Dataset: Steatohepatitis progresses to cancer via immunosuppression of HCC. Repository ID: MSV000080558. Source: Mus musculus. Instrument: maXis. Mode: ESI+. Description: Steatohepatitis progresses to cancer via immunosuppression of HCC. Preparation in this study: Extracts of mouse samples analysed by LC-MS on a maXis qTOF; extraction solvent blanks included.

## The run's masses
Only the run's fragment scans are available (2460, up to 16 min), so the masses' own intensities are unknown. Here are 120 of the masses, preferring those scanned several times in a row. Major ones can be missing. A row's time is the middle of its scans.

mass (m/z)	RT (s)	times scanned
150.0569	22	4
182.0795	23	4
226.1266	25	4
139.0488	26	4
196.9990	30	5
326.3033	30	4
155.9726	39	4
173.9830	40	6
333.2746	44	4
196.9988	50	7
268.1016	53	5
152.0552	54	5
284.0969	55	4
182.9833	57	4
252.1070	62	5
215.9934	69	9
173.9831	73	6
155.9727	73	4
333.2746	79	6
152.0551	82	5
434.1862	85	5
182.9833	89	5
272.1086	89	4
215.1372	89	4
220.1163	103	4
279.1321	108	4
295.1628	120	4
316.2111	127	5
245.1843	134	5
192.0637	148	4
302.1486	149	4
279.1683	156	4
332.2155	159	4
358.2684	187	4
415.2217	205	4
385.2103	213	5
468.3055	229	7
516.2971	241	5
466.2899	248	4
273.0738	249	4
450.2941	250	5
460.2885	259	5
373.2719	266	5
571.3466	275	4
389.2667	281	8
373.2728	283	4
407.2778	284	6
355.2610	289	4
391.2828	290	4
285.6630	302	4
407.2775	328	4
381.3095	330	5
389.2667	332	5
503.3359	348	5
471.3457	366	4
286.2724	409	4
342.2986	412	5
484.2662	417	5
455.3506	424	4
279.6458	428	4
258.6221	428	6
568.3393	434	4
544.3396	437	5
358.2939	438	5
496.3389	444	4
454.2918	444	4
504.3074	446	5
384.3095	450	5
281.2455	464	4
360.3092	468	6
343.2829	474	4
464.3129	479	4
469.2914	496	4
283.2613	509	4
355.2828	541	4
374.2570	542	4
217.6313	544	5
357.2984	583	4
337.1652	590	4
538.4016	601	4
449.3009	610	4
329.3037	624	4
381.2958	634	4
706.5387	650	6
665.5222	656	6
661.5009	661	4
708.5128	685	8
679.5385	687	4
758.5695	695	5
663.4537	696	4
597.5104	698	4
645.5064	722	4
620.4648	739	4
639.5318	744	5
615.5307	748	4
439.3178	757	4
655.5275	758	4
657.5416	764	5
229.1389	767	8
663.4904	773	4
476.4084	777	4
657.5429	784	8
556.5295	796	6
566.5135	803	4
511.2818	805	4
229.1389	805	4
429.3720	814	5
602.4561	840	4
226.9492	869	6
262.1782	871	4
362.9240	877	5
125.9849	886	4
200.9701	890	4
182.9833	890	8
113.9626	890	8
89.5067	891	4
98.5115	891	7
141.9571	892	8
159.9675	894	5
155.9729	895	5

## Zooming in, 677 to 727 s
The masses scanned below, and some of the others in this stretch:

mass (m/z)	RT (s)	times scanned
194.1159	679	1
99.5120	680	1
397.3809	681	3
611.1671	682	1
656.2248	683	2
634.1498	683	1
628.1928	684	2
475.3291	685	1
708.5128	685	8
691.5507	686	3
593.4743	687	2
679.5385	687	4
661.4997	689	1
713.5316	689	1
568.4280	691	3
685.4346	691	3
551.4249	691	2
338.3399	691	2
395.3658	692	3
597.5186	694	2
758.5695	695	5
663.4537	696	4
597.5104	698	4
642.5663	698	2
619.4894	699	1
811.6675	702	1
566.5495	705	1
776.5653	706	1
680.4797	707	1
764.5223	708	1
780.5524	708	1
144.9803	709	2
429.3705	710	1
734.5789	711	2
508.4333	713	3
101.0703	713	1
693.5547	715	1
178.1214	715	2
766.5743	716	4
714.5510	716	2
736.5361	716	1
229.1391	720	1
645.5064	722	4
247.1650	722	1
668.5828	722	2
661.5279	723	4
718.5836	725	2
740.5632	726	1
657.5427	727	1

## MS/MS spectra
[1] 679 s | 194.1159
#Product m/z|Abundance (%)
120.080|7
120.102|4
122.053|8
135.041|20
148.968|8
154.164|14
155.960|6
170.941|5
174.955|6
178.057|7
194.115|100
The ion is C11H16NO2+. A better scan would help confirm this.

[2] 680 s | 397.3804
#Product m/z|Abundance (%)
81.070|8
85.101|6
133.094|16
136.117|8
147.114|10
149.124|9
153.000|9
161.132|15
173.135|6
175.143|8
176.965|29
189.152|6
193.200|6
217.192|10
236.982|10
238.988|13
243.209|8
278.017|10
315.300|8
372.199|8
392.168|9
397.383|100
Ion formula probably C29H49+. A better scan would help confirm this.

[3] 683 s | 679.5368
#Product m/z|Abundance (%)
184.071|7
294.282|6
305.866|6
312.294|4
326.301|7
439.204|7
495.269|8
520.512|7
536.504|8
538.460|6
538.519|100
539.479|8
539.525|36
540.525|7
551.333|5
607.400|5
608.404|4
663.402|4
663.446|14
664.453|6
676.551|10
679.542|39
Ion formula probably C36H76N2O7P+. Estimated probability 0.61.
Peaks: 326.301 = C20H40NO2+ | 184.071 = C5H15NO4P+

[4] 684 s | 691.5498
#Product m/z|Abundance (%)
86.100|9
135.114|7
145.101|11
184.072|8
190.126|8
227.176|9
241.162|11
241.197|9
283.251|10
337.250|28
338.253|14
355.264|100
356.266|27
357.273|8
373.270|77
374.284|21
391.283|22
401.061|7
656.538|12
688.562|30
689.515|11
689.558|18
Ion formula probably C42H75O7+.

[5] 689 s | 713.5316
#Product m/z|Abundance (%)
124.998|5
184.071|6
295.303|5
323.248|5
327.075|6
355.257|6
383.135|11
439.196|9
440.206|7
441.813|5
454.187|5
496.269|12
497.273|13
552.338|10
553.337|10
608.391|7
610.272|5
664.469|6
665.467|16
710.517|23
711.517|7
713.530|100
Ion formula probably C42H74NaO7+. Another ion of the same compound would help confirm this.

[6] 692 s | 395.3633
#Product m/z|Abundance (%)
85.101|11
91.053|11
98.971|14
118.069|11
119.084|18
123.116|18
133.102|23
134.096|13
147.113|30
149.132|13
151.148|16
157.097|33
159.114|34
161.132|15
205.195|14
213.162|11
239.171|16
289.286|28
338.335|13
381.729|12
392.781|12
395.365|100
Ion formula probably C29H47+. A better scan would help confirm this.

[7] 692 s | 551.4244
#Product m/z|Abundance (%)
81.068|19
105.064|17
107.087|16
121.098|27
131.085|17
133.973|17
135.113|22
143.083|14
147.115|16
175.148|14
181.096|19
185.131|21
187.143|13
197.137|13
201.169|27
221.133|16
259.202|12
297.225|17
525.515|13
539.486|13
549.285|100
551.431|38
Ion formula probably C40H55O+. A better scan would help confirm this. Some main peaks are unassigned, so the spectrum may be mixed.

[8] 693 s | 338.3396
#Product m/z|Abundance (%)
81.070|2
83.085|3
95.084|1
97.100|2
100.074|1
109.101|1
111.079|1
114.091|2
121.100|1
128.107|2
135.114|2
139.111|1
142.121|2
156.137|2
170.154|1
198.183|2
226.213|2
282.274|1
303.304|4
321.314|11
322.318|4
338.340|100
The ion is C22H44NO+. Estimated probability 1.00. Likely class: Fatty Acyls.
Peaks: 338.340 = precursor | 321.314 = C22H41O+ | 303.304 = C22H39+ | 226.213 = C14H28NO+ | 198.183 = C12H24NO+ | 170.154 = C10H20NO+ | 156.137 = C9H18NO+ | 142.121 = C8H16NO+ | 139.111 = C9H15O+ | 128.107 = C7H14NO+ | 121.100 = C9H13+ | 114.091 = C6H12NO+ | 111.079 = C7H11O+ | 109.101 = C8H13+ | 100.074 = C5H10NO+ | 97.100 = C7H13+ | 95.084 = C7H11+ | 83.085 = C6H11+ | 81.070 = C6H9+

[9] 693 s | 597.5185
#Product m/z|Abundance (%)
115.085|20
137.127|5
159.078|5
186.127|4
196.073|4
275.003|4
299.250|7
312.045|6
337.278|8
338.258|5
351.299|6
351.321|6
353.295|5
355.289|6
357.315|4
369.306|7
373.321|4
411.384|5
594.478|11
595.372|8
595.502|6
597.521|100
The ion is C35H69N2O5+. A better scan would help confirm this.

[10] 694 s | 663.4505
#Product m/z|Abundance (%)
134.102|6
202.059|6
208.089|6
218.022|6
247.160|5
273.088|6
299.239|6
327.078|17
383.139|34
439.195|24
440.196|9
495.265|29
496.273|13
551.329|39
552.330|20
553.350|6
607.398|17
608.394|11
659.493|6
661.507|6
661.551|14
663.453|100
Likely formula C42H63O4P ([M+H]+, ion C42H64O4P+).

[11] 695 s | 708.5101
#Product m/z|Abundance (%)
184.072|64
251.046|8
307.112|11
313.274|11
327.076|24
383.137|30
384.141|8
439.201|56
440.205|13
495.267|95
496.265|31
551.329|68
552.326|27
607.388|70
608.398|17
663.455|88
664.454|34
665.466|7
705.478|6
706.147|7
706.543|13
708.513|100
Formula candidates: C37H75NO9P+ 0.09. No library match.

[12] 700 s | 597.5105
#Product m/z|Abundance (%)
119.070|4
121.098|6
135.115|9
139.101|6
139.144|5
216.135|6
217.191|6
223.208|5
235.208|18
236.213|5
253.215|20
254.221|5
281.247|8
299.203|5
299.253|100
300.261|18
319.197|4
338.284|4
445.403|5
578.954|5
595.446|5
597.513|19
Ion formula probably C36H69O6+. A better scan would help confirm this. Estimated probability 0.80.
Peaks: 299.253 = C18H35O3+ | 281.247 = C18H33O2+ | 253.215 = C16H29O2+ | 217.191 = C16H25+ | 135.115 = C10H15+ | 119.070 = C5H11O3+

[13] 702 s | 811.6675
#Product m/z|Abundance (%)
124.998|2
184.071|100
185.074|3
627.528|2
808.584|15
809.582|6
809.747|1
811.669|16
[M+H]+ of SM 42:3;O2, C47H91N2O6P (rule-based lipid annotation).
Peaks: 811.669 = precursor | 184.071 = C5H15NO4P+

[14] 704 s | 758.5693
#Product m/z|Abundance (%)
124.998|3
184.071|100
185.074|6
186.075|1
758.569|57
A weak lead: PC 34:2, C42H80NO8P, [M+H]+. Estimated probability 0.54.
Peaks: 758.569 = precursor | 184.071 = C5H15NO4P+

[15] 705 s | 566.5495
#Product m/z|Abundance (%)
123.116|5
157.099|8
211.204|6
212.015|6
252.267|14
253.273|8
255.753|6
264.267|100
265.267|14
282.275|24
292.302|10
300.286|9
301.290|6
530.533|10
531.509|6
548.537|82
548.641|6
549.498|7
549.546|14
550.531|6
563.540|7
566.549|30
Cer 18:1;O2/18:0, C36H71NO3, [M+H]+; ceramide by its class-specific fragments. Double-bond positions are not determined.
Peaks: 566.549 = precursor | 548.537 = C36H70NO2+ | 531.509 = C36H67O2+ | 300.286 = C18H38NO2+ | 282.275 = C18H36NO+ | 264.267 = C18H34N+ | 252.267 = C17H34N+ | 211.204 = C14H27O+ | 157.099 = C12H13+ | 123.116 = C9H15+

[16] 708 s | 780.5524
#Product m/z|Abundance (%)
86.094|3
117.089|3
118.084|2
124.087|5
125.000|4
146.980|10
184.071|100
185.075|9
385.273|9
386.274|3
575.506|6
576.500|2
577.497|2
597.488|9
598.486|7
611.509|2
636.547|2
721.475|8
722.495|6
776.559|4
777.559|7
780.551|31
The ion is C42H80NNaO8P+. Estimated probability 0.91. Likely class: Glycerophospholipids. Another ion of the same compound would help confirm this.
Peaks: 780.551 = precursor | 721.475 = C39H71NaO8P+ | 146.980 = C2H5NaO4P+

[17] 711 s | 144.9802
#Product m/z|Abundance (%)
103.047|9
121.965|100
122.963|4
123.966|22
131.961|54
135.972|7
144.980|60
Reads as inorganic or metal-containing ion. A better scan would help confirm this. Estimated probability 0.76.

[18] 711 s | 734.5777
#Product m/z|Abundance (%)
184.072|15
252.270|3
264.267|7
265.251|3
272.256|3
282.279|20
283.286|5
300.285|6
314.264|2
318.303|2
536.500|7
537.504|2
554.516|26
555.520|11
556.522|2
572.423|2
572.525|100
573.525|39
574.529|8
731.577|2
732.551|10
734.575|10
Likely formula C40H79NO10 ([M+H]+, ion C40H80NO10+). Estimated probability 0.99. Likely class: Sphingolipids.
Peaks: 734.575 = precursor | 572.525 = C34H70NO5+ | 536.500 = C34H66NO3+ | 300.285 = C18H38NO2+ | 282.279 = C18H36NO+ | 264.267 = C18H34N+

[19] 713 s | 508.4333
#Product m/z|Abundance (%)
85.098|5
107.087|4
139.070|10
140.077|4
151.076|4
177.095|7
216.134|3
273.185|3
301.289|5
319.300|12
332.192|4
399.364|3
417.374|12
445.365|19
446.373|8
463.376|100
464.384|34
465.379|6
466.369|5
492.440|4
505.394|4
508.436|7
Precursor loses C2H7N to 463.376. Formula candidates: C31H58NO4+ 0.63. Under C31H58NO4+: assigned ions: 463.376 C29H51O4+, 445.365 C29H49O3+, 301.289 C22H37+. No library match.

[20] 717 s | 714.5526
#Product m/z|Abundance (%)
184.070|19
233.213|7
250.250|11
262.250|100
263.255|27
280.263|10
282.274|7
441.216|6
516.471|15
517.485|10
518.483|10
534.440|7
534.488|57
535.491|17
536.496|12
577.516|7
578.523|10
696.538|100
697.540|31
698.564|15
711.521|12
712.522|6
A weak lead: HexCer 34:2;O3, C40H75NO9, [M+H]+. Estimated probability 0.58.
Peaks: 696.538 = C40H74NO8+ | 577.516 = C37H69O4+ | 536.496 = C34H66NO3+ | 534.488 = C34H64NO3+ | 516.471 = C34H62NO2+ | 280.263 = C18H34NO+ | 262.250 = C18H32N+ | 250.250 = C17H32N+

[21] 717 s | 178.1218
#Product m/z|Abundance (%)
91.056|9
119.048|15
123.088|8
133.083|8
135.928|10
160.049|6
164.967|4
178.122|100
The ion is C11H16NO+. A better scan would help confirm this.

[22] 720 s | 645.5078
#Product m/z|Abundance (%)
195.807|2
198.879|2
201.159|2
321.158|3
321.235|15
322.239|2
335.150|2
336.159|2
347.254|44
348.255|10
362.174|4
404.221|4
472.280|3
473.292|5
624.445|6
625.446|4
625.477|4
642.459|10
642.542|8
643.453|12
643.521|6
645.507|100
Ion formula probably C40H69O6+. A better scan would help confirm this.

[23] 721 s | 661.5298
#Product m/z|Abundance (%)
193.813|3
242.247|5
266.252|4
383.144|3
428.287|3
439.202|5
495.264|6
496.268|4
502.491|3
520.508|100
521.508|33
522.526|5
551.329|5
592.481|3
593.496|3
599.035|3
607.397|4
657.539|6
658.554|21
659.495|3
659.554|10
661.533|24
Probably PE-Cer 34:1;O2, C36H73N2O6P, as [M+H]+. Estimated probability 0.84.
Peaks: 242.247 = C15H32NO+

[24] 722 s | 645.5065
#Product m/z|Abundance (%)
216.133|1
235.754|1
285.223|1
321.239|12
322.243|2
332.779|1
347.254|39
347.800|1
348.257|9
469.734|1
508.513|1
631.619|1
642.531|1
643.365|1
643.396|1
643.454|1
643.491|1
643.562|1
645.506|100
Ion formula probably C38H70NaO6+. Estimated probability 0.76.
Ranked candidates for C38H70O6 [M+Na]+: CCCCCCCCC1OC1CCCCCCCC(=O)OCCOC(=O)CCCCCCCC1OC1CCCCCCCC: 16% | CCCCCCC(O)CC=CCCCCCCCC(=O)OCCOC(=O)CCCCCCCC=CCC(O)CCCCCC: 14% | none of these: 70%

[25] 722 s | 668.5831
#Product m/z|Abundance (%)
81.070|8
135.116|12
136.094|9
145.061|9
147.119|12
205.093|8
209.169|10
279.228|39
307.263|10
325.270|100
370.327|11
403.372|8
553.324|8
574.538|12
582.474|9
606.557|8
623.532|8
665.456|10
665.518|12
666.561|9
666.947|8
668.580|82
Ion formula probably C40H78NO6+.
Peaks: 668.580 = precursor | 574.538 = C34H72NO5+ | 403.372 = C24H51O4+ | 370.327 = C22H44NO3+ | 325.270 = C20H37O3+ | 307.263 = C20H35O2+ | 279.228 = C18H31O2+ | 135.116 = C10H15+ | 81.070 = C6H9+

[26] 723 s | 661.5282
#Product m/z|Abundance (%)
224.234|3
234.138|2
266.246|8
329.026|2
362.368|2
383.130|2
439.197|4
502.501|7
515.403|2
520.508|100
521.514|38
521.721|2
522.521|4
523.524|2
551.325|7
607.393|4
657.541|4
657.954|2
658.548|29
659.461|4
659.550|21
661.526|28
Probably PE-Cer 34:1;O2, C36H73N2O6P, as [M+H]+. Estimated probability 0.83.
Peaks: 661.526 = precursor | 522.521 = C34H68NO2+ | 266.246 = C17H32NO+

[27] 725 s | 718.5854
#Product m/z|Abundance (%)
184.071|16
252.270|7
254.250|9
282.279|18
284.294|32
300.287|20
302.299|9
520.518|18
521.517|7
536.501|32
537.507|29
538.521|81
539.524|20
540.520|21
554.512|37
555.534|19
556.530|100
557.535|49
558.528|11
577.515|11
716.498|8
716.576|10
Likely formula C40H79NO9 ([M+H]+, ion C40H80NO9+). Estimated probability 0.77.
Peaks: 577.515 = C37H69O4+ | 556.530 = C34H70NO4+ | 554.512 = C34H68NO4+ | 536.501 = C34H66NO3+ | 300.287 = C18H38NO2+ | 284.294 = C18H38NO+ | 282.279 = C18H36NO+

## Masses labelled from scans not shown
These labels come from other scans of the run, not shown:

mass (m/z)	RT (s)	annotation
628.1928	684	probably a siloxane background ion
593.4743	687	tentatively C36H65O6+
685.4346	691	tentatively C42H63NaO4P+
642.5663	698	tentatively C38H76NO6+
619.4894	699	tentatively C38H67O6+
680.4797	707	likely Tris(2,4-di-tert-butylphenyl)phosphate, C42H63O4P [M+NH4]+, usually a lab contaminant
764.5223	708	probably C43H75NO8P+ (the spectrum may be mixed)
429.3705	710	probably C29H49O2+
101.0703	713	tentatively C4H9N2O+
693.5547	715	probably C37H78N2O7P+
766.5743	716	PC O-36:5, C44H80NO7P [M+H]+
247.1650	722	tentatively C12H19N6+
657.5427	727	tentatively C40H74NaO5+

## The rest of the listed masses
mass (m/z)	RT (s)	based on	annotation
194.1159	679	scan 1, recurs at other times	probably C11H16NO2+ (perhaps background, or a peak's tail)
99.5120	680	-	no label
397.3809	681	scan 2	tentatively C29H49+
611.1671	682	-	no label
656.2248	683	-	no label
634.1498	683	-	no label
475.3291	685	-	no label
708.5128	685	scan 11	no label
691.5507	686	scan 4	tentatively C42H75O7+
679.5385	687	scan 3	tentatively C36H76N2O7P+
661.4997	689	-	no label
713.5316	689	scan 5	tentatively C42H74NaO7+
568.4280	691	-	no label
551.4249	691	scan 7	tentatively C40H55O+ (the spectrum may be mixed)
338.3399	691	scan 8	C22H44NO+
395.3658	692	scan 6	tentatively C29H47+
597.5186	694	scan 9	probably C35H69N2O5+
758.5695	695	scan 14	tentatively PC 34:2, C42H80NO8P [M+H]+
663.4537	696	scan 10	probably C42H63O4P [M+H]+
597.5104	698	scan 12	tentatively C36H69O6+
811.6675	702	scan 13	SM 42:3;O2, C47H91N2O6P [M+H]+
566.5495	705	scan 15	Cer 18:1;O2/18:0, C36H71NO3 [M+H]+
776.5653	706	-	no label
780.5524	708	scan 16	probably C42H80NNaO8P+
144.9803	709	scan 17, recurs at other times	probably an inorganic or metal-containing ion (perhaps background, or a peak's tail)
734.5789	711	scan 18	probably C40H79NO10 [M+H]+
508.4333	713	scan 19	no label
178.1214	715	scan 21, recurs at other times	probably C11H16NO+ (perhaps background, or a peak's tail)
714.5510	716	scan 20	tentatively HexCer 34:2;O3, C40H75NO9 [M+H]+
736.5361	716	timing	probably [M+Na]+ of the molecule that gives 714.5510 (tentatively HexCer 34:2;O3)
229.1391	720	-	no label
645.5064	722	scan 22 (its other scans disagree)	tentatively C40H69O6+
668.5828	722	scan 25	tentatively C40H78NO6+
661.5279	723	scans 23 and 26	likely PE-Cer 34:1;O2, C36H73N2O6P [M+H]+
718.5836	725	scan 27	probably C40H79NO9 [M+H]+
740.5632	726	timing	probably [M+Na]+ of the molecule that gives 718.5836 (C40H79NO9)

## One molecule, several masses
- At 716 s, 2 masses probably come from one molecule, tentatively HexCer 34:2;O3 (C40H75NO9): 714.5510 [M+H]+ and 736.5361 [M+Na]+.
- At 725 s, 2 masses probably come from one molecule, C40H79NO9: 718.5836 [M+H]+ and 740.5632 [M+Na]+.